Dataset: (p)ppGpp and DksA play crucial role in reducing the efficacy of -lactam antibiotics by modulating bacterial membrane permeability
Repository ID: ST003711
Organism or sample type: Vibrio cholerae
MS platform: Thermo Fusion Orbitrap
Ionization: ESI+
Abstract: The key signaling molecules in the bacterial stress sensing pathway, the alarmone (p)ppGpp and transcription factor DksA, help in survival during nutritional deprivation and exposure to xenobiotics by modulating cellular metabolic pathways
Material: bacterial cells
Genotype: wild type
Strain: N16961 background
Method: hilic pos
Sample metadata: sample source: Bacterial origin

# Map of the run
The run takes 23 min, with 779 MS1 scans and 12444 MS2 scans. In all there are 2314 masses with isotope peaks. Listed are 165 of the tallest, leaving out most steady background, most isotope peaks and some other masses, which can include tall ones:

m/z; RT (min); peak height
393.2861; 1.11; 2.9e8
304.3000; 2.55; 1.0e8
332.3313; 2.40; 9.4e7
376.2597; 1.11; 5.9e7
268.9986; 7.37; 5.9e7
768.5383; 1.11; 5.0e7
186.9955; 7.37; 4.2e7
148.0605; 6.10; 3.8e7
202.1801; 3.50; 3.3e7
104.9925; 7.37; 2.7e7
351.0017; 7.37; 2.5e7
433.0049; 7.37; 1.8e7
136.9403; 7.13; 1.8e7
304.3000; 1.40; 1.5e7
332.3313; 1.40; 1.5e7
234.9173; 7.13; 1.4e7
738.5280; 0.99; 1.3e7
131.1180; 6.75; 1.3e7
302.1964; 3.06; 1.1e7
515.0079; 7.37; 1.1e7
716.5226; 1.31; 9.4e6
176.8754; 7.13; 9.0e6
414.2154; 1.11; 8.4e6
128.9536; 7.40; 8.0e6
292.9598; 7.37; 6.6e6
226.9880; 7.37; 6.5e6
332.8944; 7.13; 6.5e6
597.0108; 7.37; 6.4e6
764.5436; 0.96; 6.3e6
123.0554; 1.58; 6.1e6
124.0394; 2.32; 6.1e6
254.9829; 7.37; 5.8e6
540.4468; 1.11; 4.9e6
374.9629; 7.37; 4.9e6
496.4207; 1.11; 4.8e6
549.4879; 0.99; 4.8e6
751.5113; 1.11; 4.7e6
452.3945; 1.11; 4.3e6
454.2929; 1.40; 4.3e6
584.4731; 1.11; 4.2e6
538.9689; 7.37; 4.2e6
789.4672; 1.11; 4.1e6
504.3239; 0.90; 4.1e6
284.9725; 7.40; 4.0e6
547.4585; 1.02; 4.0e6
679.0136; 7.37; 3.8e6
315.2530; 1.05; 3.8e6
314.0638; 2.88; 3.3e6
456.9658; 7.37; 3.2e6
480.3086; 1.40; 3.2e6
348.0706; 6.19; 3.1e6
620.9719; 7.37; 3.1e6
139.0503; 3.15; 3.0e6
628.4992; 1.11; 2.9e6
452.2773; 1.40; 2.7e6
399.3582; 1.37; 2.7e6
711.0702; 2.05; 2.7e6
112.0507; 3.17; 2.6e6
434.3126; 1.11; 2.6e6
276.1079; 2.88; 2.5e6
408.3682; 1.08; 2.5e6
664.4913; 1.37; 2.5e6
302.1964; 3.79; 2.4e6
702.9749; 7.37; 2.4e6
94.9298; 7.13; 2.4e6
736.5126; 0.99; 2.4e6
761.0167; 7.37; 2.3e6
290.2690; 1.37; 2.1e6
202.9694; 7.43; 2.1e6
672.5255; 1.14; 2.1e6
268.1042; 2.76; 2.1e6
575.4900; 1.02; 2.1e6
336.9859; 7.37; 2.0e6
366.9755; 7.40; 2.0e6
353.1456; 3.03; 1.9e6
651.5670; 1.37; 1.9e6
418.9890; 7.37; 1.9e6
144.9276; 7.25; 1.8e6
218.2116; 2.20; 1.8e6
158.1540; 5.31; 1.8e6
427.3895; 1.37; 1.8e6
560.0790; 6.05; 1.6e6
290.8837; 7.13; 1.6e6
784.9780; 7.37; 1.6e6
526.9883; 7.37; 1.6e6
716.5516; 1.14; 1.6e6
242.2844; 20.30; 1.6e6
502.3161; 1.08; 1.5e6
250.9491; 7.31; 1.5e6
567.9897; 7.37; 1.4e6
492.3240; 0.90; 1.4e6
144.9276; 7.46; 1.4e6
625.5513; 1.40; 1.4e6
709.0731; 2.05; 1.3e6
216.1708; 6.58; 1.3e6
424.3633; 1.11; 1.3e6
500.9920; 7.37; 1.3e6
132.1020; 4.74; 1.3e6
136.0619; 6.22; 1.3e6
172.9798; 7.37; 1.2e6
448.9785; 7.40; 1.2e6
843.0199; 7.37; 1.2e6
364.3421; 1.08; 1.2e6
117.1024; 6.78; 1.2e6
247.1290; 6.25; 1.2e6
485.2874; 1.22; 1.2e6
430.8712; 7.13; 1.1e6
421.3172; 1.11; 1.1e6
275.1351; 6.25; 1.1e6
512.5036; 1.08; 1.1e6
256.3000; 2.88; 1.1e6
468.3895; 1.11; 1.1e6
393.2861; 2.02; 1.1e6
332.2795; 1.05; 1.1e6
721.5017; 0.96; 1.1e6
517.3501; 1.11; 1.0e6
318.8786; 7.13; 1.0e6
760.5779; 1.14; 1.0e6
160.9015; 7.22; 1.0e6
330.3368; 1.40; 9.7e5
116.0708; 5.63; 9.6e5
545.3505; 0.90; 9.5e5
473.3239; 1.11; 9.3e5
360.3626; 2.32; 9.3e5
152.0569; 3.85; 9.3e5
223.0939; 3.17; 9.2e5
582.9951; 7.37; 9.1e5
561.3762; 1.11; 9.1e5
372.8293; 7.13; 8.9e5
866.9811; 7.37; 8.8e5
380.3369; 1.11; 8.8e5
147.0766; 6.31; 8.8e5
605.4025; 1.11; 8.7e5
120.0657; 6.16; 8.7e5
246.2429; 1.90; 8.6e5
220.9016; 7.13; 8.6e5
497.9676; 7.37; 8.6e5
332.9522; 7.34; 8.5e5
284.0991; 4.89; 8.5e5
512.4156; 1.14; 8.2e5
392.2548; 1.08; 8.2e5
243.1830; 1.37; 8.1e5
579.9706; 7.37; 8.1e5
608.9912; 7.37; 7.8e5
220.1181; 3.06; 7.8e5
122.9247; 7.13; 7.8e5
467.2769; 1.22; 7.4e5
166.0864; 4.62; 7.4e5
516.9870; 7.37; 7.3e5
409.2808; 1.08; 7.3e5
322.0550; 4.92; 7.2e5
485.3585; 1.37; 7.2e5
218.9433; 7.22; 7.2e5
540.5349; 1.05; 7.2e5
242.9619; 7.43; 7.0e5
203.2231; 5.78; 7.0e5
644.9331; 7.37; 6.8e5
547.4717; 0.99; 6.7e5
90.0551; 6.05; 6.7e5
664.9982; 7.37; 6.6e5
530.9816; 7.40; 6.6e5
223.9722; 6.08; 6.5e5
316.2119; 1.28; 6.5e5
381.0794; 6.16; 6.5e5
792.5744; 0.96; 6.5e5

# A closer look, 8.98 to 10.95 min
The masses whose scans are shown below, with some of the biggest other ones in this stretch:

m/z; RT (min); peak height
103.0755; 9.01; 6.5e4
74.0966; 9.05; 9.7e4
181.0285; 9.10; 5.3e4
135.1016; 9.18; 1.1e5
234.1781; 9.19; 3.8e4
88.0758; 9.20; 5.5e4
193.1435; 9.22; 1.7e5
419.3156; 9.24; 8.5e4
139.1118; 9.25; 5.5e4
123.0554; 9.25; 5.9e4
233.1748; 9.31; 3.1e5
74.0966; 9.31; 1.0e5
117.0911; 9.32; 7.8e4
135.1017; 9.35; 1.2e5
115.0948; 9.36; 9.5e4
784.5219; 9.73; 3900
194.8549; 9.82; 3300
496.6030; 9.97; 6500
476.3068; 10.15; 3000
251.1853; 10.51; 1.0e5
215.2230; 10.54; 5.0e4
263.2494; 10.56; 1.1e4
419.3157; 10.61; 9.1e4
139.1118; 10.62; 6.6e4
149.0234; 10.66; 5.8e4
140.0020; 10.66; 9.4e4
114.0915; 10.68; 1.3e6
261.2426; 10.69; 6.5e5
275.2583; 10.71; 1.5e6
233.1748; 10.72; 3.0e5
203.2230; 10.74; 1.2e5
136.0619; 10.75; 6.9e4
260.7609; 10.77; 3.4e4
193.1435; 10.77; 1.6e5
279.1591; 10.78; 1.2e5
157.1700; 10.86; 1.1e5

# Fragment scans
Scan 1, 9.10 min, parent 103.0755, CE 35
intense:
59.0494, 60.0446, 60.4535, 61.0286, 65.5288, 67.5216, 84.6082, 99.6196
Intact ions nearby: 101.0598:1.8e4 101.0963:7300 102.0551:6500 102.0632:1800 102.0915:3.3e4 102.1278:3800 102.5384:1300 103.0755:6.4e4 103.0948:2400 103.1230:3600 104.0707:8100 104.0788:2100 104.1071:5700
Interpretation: Likely formula C5H10O2 ([M+H]+, ion C5H11O2+). Much of the strong signal is not assigned to this ion.

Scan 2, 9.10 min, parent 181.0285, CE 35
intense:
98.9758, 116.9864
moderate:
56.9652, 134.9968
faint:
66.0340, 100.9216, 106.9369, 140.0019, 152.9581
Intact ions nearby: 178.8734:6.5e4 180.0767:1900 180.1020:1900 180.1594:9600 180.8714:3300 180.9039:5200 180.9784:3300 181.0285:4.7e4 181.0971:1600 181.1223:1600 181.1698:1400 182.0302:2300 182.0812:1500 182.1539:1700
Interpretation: Reads as inorganic or metal-containing ion.

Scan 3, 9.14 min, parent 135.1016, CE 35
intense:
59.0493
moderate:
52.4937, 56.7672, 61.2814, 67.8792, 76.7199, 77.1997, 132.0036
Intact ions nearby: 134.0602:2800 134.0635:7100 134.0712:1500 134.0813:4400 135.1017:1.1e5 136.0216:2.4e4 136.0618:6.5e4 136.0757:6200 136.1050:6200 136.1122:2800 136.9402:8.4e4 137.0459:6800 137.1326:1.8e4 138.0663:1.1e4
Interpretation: Likely formula C6H14O3 ([M+H]+, ion C6H15O3+). Much of the strong signal is not assigned to this ion.

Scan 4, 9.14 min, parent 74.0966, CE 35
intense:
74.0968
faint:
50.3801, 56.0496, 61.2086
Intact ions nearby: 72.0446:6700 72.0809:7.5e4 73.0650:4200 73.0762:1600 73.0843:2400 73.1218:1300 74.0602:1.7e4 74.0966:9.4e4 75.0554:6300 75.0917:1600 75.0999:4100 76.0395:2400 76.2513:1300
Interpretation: Composition C4H12N+; not identified further. A better scan would help confirm this.

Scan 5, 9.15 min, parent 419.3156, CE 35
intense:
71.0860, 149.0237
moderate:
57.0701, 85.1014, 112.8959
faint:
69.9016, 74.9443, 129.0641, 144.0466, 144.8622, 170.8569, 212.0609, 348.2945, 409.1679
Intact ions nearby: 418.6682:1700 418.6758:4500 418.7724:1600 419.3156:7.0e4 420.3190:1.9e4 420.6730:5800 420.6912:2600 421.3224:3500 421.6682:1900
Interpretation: Likely formula C26H42O4 ([M+H]+, ion C26H43O4+). A better scan would help confirm this.
Annotated peaks:
m/z 57.0701 C4H9+
m/z 71.0860 C5H11+
m/z 85.1014 C6H13+
m/z 149.0237 C8H5O3+

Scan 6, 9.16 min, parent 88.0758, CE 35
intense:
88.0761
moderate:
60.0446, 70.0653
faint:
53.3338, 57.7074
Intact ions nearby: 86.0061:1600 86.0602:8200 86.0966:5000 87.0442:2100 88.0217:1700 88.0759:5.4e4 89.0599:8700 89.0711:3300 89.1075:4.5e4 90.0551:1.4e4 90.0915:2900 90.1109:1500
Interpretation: Likely formula C4H9NO ([M+H]+, ion C4H10NO+). A better scan would help confirm this.
Annotated peaks:
m/z 60.0446 C2H6NO+
m/z 70.0653 C4H8N+
m/z 88.0761 C4H10NO+ (precursor)
Possible structures for C4H9NO [M+H]+ (probability):
1-ethylaziridin-2-ol, CCN1CC1O: 17%
2-aminobut-3-en-2-ol, C=CC(C)(N)O: 9%
2-(1-Aziridinyl)ethanol, OCCN1CC1: 7%
not listed: 67%

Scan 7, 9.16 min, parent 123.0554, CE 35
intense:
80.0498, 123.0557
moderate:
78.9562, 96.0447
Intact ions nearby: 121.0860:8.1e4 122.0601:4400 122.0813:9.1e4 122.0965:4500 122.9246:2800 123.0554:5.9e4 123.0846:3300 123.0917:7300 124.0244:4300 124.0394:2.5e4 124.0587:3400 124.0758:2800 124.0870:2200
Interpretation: Tentatively Nicotinamide, NC(=O)c1cccnc1 (C6H6N2O, [M+H]+).
Annotated peaks:
m/z 80.0498 C5H6N+
m/z 96.0447 C5H6NO+
m/z 123.0557 C6H7N2O+ (precursor)
Possible structures for C6H6N2O [M+H]+ (probability):
Nicotinamide, NC(=O)c1cccnc1: 51%
Isonicotinamide, NC(=O)c1ccncc1: 20%
not listed: 29%

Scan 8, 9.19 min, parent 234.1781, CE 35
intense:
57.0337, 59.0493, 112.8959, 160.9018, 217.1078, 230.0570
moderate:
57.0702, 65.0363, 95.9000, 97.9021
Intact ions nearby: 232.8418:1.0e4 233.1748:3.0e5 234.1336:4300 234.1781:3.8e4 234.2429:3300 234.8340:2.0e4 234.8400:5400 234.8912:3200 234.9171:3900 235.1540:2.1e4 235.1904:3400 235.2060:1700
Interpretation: Best ion formula, uncertain: C12H25O4+. What was isolated is the M+1 isotope of that ion. The spectrum may be mixed.

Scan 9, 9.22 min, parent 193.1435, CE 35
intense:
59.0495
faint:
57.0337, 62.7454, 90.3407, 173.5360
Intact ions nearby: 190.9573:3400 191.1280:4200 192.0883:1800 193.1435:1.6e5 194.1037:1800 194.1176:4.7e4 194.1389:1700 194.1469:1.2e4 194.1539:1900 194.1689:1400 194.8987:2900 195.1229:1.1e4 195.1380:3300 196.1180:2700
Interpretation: Likely formula C9H20O4 ([M+H]+, ion C9H21O4+). Class: Organooxygen compounds.
Annotated peaks:
m/z 57.0337 C3H5O+
m/z 59.0495 C3H7O+
Possible structures for C9H20O4 [M+H]+ (probability):
2-[2-(2-hydroxypropoxy)propoxy]propan-1-ol, CC(O)COC(C)COC(C)CO: 19%
1-[2-(2-hydroxypropoxy)propoxy]propan-2-ol, CC(O)COCC(C)OCC(C)O: 10%
3-[3-(3-hydroxypropoxy)propoxy]propan-1-ol, OCCCOCCCOCCCO: 7%
not listed: 64%

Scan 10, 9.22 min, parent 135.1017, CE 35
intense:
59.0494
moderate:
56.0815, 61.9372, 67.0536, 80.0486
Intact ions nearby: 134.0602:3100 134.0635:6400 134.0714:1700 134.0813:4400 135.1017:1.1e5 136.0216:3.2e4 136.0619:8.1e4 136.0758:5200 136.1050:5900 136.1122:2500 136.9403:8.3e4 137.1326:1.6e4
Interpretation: Likely formula C6H14O3 ([M+H]+, ion C6H15O3+).
Annotated peaks:
m/z 59.0494 C3H7O+
m/z 67.0536 C5H7+
Possible structures for C6H14O3 [M+H]+ (probability):
1,2,6-Hexanetriol, OCCCCC(O)CO: 35%
Diglyme, COCCOCCOC: 15%
poly(propylene glycol) macromolecule, CC(O)COC(C)CO: 5%
not listed: 45%

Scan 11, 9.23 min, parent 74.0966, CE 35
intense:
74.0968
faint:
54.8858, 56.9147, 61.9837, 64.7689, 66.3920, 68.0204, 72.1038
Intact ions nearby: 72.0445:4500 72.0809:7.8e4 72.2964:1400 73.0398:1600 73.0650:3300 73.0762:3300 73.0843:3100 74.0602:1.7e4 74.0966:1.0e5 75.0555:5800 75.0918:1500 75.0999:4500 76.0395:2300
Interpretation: Best ion formula, uncertain: C4H12N+.

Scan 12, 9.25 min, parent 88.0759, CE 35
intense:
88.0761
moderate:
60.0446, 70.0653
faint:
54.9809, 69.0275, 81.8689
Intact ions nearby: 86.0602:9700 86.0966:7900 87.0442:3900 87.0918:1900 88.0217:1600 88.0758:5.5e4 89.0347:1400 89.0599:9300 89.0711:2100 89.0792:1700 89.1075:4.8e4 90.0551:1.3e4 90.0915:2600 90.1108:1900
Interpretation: Likely formula C4H9NO ([M+H]+, ion C4H10NO+).
Annotated peaks:
m/z 60.0446 C2H6NO+
m/z 70.0653 C4H8N+
m/z 88.0761 C4H10NO+ (precursor)
Possible structures for C4H9NO [M+H]+ (probability):
N-ethylacetamide, CCNC(C)=O: 35%
2-aminobut-3-en-2-ol, C=CC(C)(N)O: 11%
1-(methylamino)prop-2-en-1-ol, C=CC(O)NC: 8%
not listed: 46%

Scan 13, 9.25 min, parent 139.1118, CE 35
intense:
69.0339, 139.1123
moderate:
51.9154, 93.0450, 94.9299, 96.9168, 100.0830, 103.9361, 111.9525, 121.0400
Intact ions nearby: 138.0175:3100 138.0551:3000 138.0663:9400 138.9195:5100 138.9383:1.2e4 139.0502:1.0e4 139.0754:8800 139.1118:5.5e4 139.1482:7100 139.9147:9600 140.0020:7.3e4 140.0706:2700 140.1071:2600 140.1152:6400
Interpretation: Composition C9H15O+; not identified further. A better scan would help confirm this.

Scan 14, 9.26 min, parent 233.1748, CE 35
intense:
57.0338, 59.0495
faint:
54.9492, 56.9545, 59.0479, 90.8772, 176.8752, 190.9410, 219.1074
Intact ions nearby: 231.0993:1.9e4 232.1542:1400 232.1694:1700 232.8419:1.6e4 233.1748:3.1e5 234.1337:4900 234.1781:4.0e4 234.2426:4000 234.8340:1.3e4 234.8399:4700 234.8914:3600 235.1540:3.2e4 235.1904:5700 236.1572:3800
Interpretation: Likely formula C12H24O4 ([M+H]+, ion C12H25O4+). A better scan would help confirm this.
Annotated peaks:
m/z 57.0338 C3H5O+
m/z 59.0495 C3H7O+

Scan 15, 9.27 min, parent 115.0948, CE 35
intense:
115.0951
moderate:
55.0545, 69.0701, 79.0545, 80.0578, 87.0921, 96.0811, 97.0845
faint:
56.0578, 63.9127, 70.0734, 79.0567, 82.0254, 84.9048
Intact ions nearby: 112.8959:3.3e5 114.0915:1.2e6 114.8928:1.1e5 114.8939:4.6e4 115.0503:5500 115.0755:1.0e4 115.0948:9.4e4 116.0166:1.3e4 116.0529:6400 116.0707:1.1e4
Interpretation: Composition C6H12NO+; not identified further. What was isolated is the M+1 isotope of that ion. The spectrum may be mixed.

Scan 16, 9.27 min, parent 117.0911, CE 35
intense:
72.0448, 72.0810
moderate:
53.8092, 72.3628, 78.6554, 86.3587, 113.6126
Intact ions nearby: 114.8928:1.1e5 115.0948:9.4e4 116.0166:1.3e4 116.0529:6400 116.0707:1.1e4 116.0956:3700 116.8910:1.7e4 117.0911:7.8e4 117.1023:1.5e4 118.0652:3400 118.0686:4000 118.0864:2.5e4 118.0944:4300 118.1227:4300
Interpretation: Likely formula C6H12O2 ([M+H]+, ion C6H13O2+). Much of the strong signal is not assigned to this ion.

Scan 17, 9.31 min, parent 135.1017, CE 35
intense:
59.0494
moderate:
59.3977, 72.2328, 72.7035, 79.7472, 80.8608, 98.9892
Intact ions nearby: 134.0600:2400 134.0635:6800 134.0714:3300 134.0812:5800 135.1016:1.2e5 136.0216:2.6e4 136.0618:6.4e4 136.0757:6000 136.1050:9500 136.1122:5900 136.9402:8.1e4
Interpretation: Composition C6H15O3+; not identified further. A better scan would help confirm this. Much of the strong signal is not assigned to this ion.

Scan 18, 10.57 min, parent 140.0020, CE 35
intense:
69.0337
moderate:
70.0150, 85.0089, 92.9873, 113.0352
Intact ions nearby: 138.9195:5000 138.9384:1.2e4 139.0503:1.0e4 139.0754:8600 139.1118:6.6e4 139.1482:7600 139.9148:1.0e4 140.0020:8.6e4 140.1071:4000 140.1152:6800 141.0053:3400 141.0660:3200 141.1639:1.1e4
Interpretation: Not annotated.

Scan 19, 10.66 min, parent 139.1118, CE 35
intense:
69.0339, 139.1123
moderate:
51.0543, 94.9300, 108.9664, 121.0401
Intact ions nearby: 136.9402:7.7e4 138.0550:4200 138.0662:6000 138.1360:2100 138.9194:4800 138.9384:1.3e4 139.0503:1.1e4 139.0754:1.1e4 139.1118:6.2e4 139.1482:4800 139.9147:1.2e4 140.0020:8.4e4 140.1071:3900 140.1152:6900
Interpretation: Composition C9H15O+; not identified further.
Annotated peaks:
m/z 69.0339 C4H5O+
m/z 139.1123 C9H15O+ (precursor)
Possible structures for C9H14O [M+H]+ (probability):
Isophorone, CC1=CC(=O)CC(C)(C)C1: 37%
not listed: 63%

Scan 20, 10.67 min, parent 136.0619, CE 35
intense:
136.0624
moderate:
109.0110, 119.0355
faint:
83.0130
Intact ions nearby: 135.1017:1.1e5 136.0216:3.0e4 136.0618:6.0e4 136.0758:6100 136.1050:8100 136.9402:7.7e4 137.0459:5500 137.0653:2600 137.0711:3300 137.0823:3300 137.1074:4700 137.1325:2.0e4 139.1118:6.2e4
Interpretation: Composition C5H6N5+; not identified further.
Annotated peaks:
m/z 119.0355 C5H3N4+
m/z 136.0624 C5H6N5+ (precursor)

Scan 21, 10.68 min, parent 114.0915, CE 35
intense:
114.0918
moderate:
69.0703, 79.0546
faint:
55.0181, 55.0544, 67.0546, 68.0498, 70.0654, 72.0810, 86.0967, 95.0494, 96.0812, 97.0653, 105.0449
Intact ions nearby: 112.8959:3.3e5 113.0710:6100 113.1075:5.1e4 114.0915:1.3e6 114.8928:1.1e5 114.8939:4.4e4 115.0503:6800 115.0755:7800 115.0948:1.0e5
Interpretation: Composition C6H12NO+; not identified further.
Annotated peaks:
m/z 55.0181 C3H3O+
m/z 55.0544 C4H7+
m/z 67.0546 C5H7+
m/z 68.0498 C4H6N+
m/z 69.0703 C5H9+
m/z 70.0654 C4H8N+
m/z 72.0810 C4H10N+
m/z 79.0546 C6H7+
m/z 86.0967 C5H12N+
m/z 96.0812 C6H10N+
m/z 97.0653 C6H9O+
m/z 114.0918 C6H12NO+ (precursor)

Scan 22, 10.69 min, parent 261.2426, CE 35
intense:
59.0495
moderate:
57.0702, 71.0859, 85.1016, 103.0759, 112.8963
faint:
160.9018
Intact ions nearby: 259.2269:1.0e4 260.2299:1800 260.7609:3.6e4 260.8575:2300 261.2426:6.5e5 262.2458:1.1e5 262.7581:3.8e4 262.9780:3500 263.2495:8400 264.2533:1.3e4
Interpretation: Likely formula C15H32O3 ([M+H]+, ion C15H33O3+).
Annotated peaks:
m/z 57.0702 C4H9+
m/z 59.0495 C3H7O+
m/z 71.0859 C5H11+
m/z 85.1016 C6H13+
m/z 103.0759 C5H11O2+
Possible structures for C15H32O3 [M+H]+ (probability):
1-[2-(2-methoxyethoxy)ethoxy]decane, CCCCCCCCCCOCCOCCOC: 45%
not listed: 55%

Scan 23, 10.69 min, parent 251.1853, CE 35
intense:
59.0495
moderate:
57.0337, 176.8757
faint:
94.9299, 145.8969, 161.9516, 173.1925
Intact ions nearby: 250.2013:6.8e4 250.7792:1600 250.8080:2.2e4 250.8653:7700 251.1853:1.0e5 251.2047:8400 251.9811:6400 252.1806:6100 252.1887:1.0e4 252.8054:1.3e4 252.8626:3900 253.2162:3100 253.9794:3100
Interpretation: Composition C12H27O5+; not identified further. This ion alone may not settle the call.
Annotated peaks:
m/z 57.0337 C3H5O+
m/z 59.0495 C3H7O+

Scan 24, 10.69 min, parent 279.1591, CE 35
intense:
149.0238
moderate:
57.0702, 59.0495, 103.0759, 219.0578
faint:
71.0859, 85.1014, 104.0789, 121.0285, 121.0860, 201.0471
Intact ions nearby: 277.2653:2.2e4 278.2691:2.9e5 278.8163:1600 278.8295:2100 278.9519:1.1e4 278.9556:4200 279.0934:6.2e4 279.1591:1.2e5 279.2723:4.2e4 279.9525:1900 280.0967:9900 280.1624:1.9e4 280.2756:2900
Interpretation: Composition C16H23O4+; not identified further.
Annotated peaks:
m/z 57.0702 C4H9+
m/z 59.0495 C3H7O+
m/z 71.0859 C5H11+
m/z 85.1014 C6H13+
m/z 103.0759 C5H11O2+
m/z 121.0285 C7H5O2+
m/z 149.0238 C8H5O3+

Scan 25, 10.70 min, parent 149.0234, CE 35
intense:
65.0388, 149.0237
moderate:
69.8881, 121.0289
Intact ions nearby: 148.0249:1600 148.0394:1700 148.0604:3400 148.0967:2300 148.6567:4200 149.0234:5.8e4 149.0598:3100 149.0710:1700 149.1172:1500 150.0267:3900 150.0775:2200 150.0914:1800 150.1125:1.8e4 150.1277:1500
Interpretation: Composition C8H5O3+; not identified further.
Annotated peaks:
m/z 65.0388 C5H5+
m/z 121.0289 C7H5O2+
m/z 149.0237 C8H5O3+ (precursor)

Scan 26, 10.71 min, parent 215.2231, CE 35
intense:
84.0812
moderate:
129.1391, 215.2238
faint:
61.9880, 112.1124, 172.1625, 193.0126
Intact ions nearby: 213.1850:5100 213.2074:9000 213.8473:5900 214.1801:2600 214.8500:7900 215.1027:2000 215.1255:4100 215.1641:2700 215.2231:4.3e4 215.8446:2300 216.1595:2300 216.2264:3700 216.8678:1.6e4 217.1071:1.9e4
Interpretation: Likely formula C11H26N4 ([M+H]+, ion C11H27N4+).
Annotated peaks:
m/z 84.0812 C5H10N+
m/z 112.1124 C7H14N+
m/z 129.1391 C7H17N2+
m/z 215.2238 C11H27N4+ (precursor)
Possible structures for C11H26N4 [M+H]+ (probability):
C=NCCCNCCCCNCCCN: 23%
1,4,8,12-tetrazacyclopentadecane, C1CNCCCNCCNCCCNC1: 6%
1,4,7,11-tetrazacyclopentadecane, C1CCNCCNCCNCCCNC1: 4%
not listed: 67%

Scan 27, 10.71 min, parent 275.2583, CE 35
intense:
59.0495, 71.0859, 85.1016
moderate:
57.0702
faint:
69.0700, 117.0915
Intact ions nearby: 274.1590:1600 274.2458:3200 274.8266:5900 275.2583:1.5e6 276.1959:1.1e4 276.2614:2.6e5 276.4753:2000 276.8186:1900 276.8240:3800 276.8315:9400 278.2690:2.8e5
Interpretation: Likely formula C16H34O3 ([M+H]+, ion C16H35O3+).
Annotated peaks:
m/z 57.0702 C4H9+
m/z 59.0495 C3H7O+
m/z 69.0700 C5H9+
m/z 71.0859 C5H11+
m/z 85.1016 C6H13+
m/z 117.0915 C6H13O2+
Possible structures for C16H34O3 [M+H]+ (probability):
1-(1-decoxypropan-2-yloxy)propan-2-ol, CCCCCCCCCCOCC(C)OCC(C)O: 11%
CC(C)CCCC(C)CCOCC(C)OCC(C)O (in silico): 8%
not listed: 81%

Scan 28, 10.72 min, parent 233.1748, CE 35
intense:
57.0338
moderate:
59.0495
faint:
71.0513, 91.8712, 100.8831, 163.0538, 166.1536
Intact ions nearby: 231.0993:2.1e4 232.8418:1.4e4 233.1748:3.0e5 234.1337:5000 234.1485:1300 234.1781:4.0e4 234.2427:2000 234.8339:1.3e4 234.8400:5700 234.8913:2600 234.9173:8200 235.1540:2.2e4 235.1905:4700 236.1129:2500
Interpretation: Composition C12H25O4+; not identified further.
Annotated peaks:
m/z 57.0338 C3H5O+
m/z 59.0495 C3H7O+
Possible structures for C12H24O4 [M+H]+ (probability):
2-[2-(1-pentoxyethoxy)ethoxymethyl]oxirane, CCCCCOC(C)OCCOCC1CO1: 11%
2-[3-(2-butoxyethoxy)propoxymethyl]oxirane, CCCCOCCOCCCOCC1CO1: 5%
not listed: 84%

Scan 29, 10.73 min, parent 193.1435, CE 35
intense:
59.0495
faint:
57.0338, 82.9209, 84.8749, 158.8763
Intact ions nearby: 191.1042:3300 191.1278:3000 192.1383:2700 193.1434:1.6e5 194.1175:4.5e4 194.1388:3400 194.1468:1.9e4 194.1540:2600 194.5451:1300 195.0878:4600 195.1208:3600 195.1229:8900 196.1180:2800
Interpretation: Composition C9H21O4+; not identified further.
Annotated peaks:
m/z 57.0338 C3H5O+
m/z 59.0495 C3H7O+
Possible structures for C9H20O4 [M+H]+ (probability):
2-[2-(2-hydroxypropoxy)propoxy]propan-1-ol, CC(O)COC(C)COC(C)CO: 26%
CC(CO)OCCCOCCCO (in silico): 4%
not listed: 70%

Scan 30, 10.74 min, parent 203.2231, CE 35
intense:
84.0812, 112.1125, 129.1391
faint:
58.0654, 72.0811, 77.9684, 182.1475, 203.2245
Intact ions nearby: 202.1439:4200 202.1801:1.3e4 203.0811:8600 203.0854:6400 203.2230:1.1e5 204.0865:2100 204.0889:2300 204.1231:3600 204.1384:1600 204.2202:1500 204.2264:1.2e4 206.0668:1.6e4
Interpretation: Spermine, C10H26N4, [M+H]+, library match (level 2). SMILES NCCCNCCCCNCCCN.
Annotated peaks:
m/z 58.0654 C3H8N+
m/z 72.0811 C4H10N+
m/z 84.0812 C5H10N+
m/z 129.1391 C7H17N2+ (*CCCCNCCCN)
m/z 203.2245 C10H27N4+ (precursor)

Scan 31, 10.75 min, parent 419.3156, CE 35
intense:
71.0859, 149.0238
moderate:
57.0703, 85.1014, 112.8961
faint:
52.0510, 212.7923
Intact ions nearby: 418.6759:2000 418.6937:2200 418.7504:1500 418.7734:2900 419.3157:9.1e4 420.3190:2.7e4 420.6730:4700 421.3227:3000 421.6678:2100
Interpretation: Precursor ion composition C26H43O4+; no structure assigned.
Annotated peaks:
m/z 57.0703 C4H9+
m/z 71.0859 C5H11+
m/z 85.1014 C6H13+
m/z 149.0238 C8H5O3+

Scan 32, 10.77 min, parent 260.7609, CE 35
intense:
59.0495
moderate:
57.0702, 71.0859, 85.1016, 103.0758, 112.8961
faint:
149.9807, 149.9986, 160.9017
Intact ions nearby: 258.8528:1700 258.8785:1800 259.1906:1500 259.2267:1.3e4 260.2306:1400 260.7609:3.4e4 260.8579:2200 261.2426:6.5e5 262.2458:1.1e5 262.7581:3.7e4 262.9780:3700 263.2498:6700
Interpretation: Fragments with one fitting formula: 59.0495 C3H7O+, 57.0702 C4H9+. The spectrum may be mixed.

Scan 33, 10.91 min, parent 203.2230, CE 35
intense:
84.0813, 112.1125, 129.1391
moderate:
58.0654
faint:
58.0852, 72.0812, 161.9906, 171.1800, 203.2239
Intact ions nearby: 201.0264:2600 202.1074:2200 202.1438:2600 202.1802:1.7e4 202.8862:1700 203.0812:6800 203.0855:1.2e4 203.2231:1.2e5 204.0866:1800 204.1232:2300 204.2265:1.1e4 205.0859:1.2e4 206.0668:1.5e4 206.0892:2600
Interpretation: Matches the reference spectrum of Spermine. Formula C10H26N4, ion [M+H]+, structure NCCCNCCCCNCCCN.
Annotated peaks:
m/z 58.0654 C3H8N+
m/z 72.0812 C4H10N+
m/z 84.0813 C5H10N+
m/z 129.1391 C7H17N2+ (*CCCCNCCCN)
m/z 203.2239 C10H27N4+ (precursor)

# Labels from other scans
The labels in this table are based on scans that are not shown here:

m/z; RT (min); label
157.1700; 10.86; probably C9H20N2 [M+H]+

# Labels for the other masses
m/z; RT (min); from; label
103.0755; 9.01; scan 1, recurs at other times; probably C5H10O2 [M+H]+ (the spectrum may be mixed) (perhaps background, or a peak's tail)
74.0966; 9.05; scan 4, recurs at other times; probably C4H12N+ (perhaps background, or a peak's tail)
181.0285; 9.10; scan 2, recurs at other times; probably an inorganic or metal-containing ion (perhaps background, or a peak's tail)
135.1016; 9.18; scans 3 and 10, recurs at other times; probably C6H14O3 [M+H]+ (the spectrum may be mixed) (perhaps background, or a peak's tail)
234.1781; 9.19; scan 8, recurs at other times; perhaps an isotope peak of C12H25O4+ (perhaps background, or a peak's tail)
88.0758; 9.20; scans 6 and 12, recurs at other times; probably C4H9NO [M+H]+ (perhaps background, or a peak's tail)
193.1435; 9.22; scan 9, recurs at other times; probably C9H20O4 [M+H]+ (perhaps background, or a peak's tail)
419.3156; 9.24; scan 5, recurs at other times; probably C26H42O4 [M+H]+ (perhaps background, or a peak's tail)
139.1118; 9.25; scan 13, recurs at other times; probably C9H15O+ (perhaps background, or a peak's tail)
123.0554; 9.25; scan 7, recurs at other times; tentatively Nicotinamide, C6H6N2O [M+H]+ (perhaps background, or a peak's tail)
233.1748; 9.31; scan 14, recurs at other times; probably C12H24O4 [M+H]+ (perhaps background, or a peak's tail)
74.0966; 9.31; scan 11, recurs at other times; tentatively C4H12N+ (perhaps background, or a peak's tail)
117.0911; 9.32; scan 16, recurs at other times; probably C6H12O2 [M+H]+ (the spectrum may be mixed) (perhaps background, or a peak's tail)
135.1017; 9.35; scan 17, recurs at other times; probably C6H15O3+ (the spectrum may be mixed) (perhaps background, or a peak's tail)
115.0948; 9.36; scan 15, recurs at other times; perhaps an isotope peak of C6H12NO+ (perhaps background, or a peak's tail)
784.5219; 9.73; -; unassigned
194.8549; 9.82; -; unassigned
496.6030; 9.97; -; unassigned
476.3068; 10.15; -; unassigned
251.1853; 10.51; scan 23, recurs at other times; probably C12H27O5+ (perhaps background, or a peak's tail)
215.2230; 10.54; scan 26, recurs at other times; probably C11H26N4 [M+H]+ (perhaps background, or a peak's tail)
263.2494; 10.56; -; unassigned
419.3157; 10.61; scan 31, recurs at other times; C26H43O4+ (perhaps background, or a peak's tail)
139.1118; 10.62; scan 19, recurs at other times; C9H15O+ (perhaps background, or a peak's tail)
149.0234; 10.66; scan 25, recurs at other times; C8H5O3+ (perhaps background, or a peak's tail)
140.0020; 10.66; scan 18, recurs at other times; unassigned (perhaps background, or a peak's tail)
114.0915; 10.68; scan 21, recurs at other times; C6H12NO+ (perhaps background, or a peak's tail)
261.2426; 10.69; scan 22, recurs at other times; probably C15H32O3 [M+H]+ (perhaps background, or a peak's tail)
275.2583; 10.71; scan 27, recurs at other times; probably C16H34O3 [M+H]+ (perhaps background, or a peak's tail)
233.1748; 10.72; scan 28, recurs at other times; C12H25O4+ (perhaps background, or a peak's tail)
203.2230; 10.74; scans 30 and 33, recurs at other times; putatively Spermine, C10H26N4 [M+H]+ (perhaps background, or a peak's tail)
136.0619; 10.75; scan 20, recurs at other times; C5H6N5+ (perhaps background, or a peak's tail)
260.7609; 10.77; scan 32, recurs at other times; unassigned (perhaps background, or a peak's tail)
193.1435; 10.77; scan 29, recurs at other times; C9H21O4+ (perhaps background, or a peak's tail)
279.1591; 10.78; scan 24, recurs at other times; C16H23O4+ (perhaps background, or a peak's tail)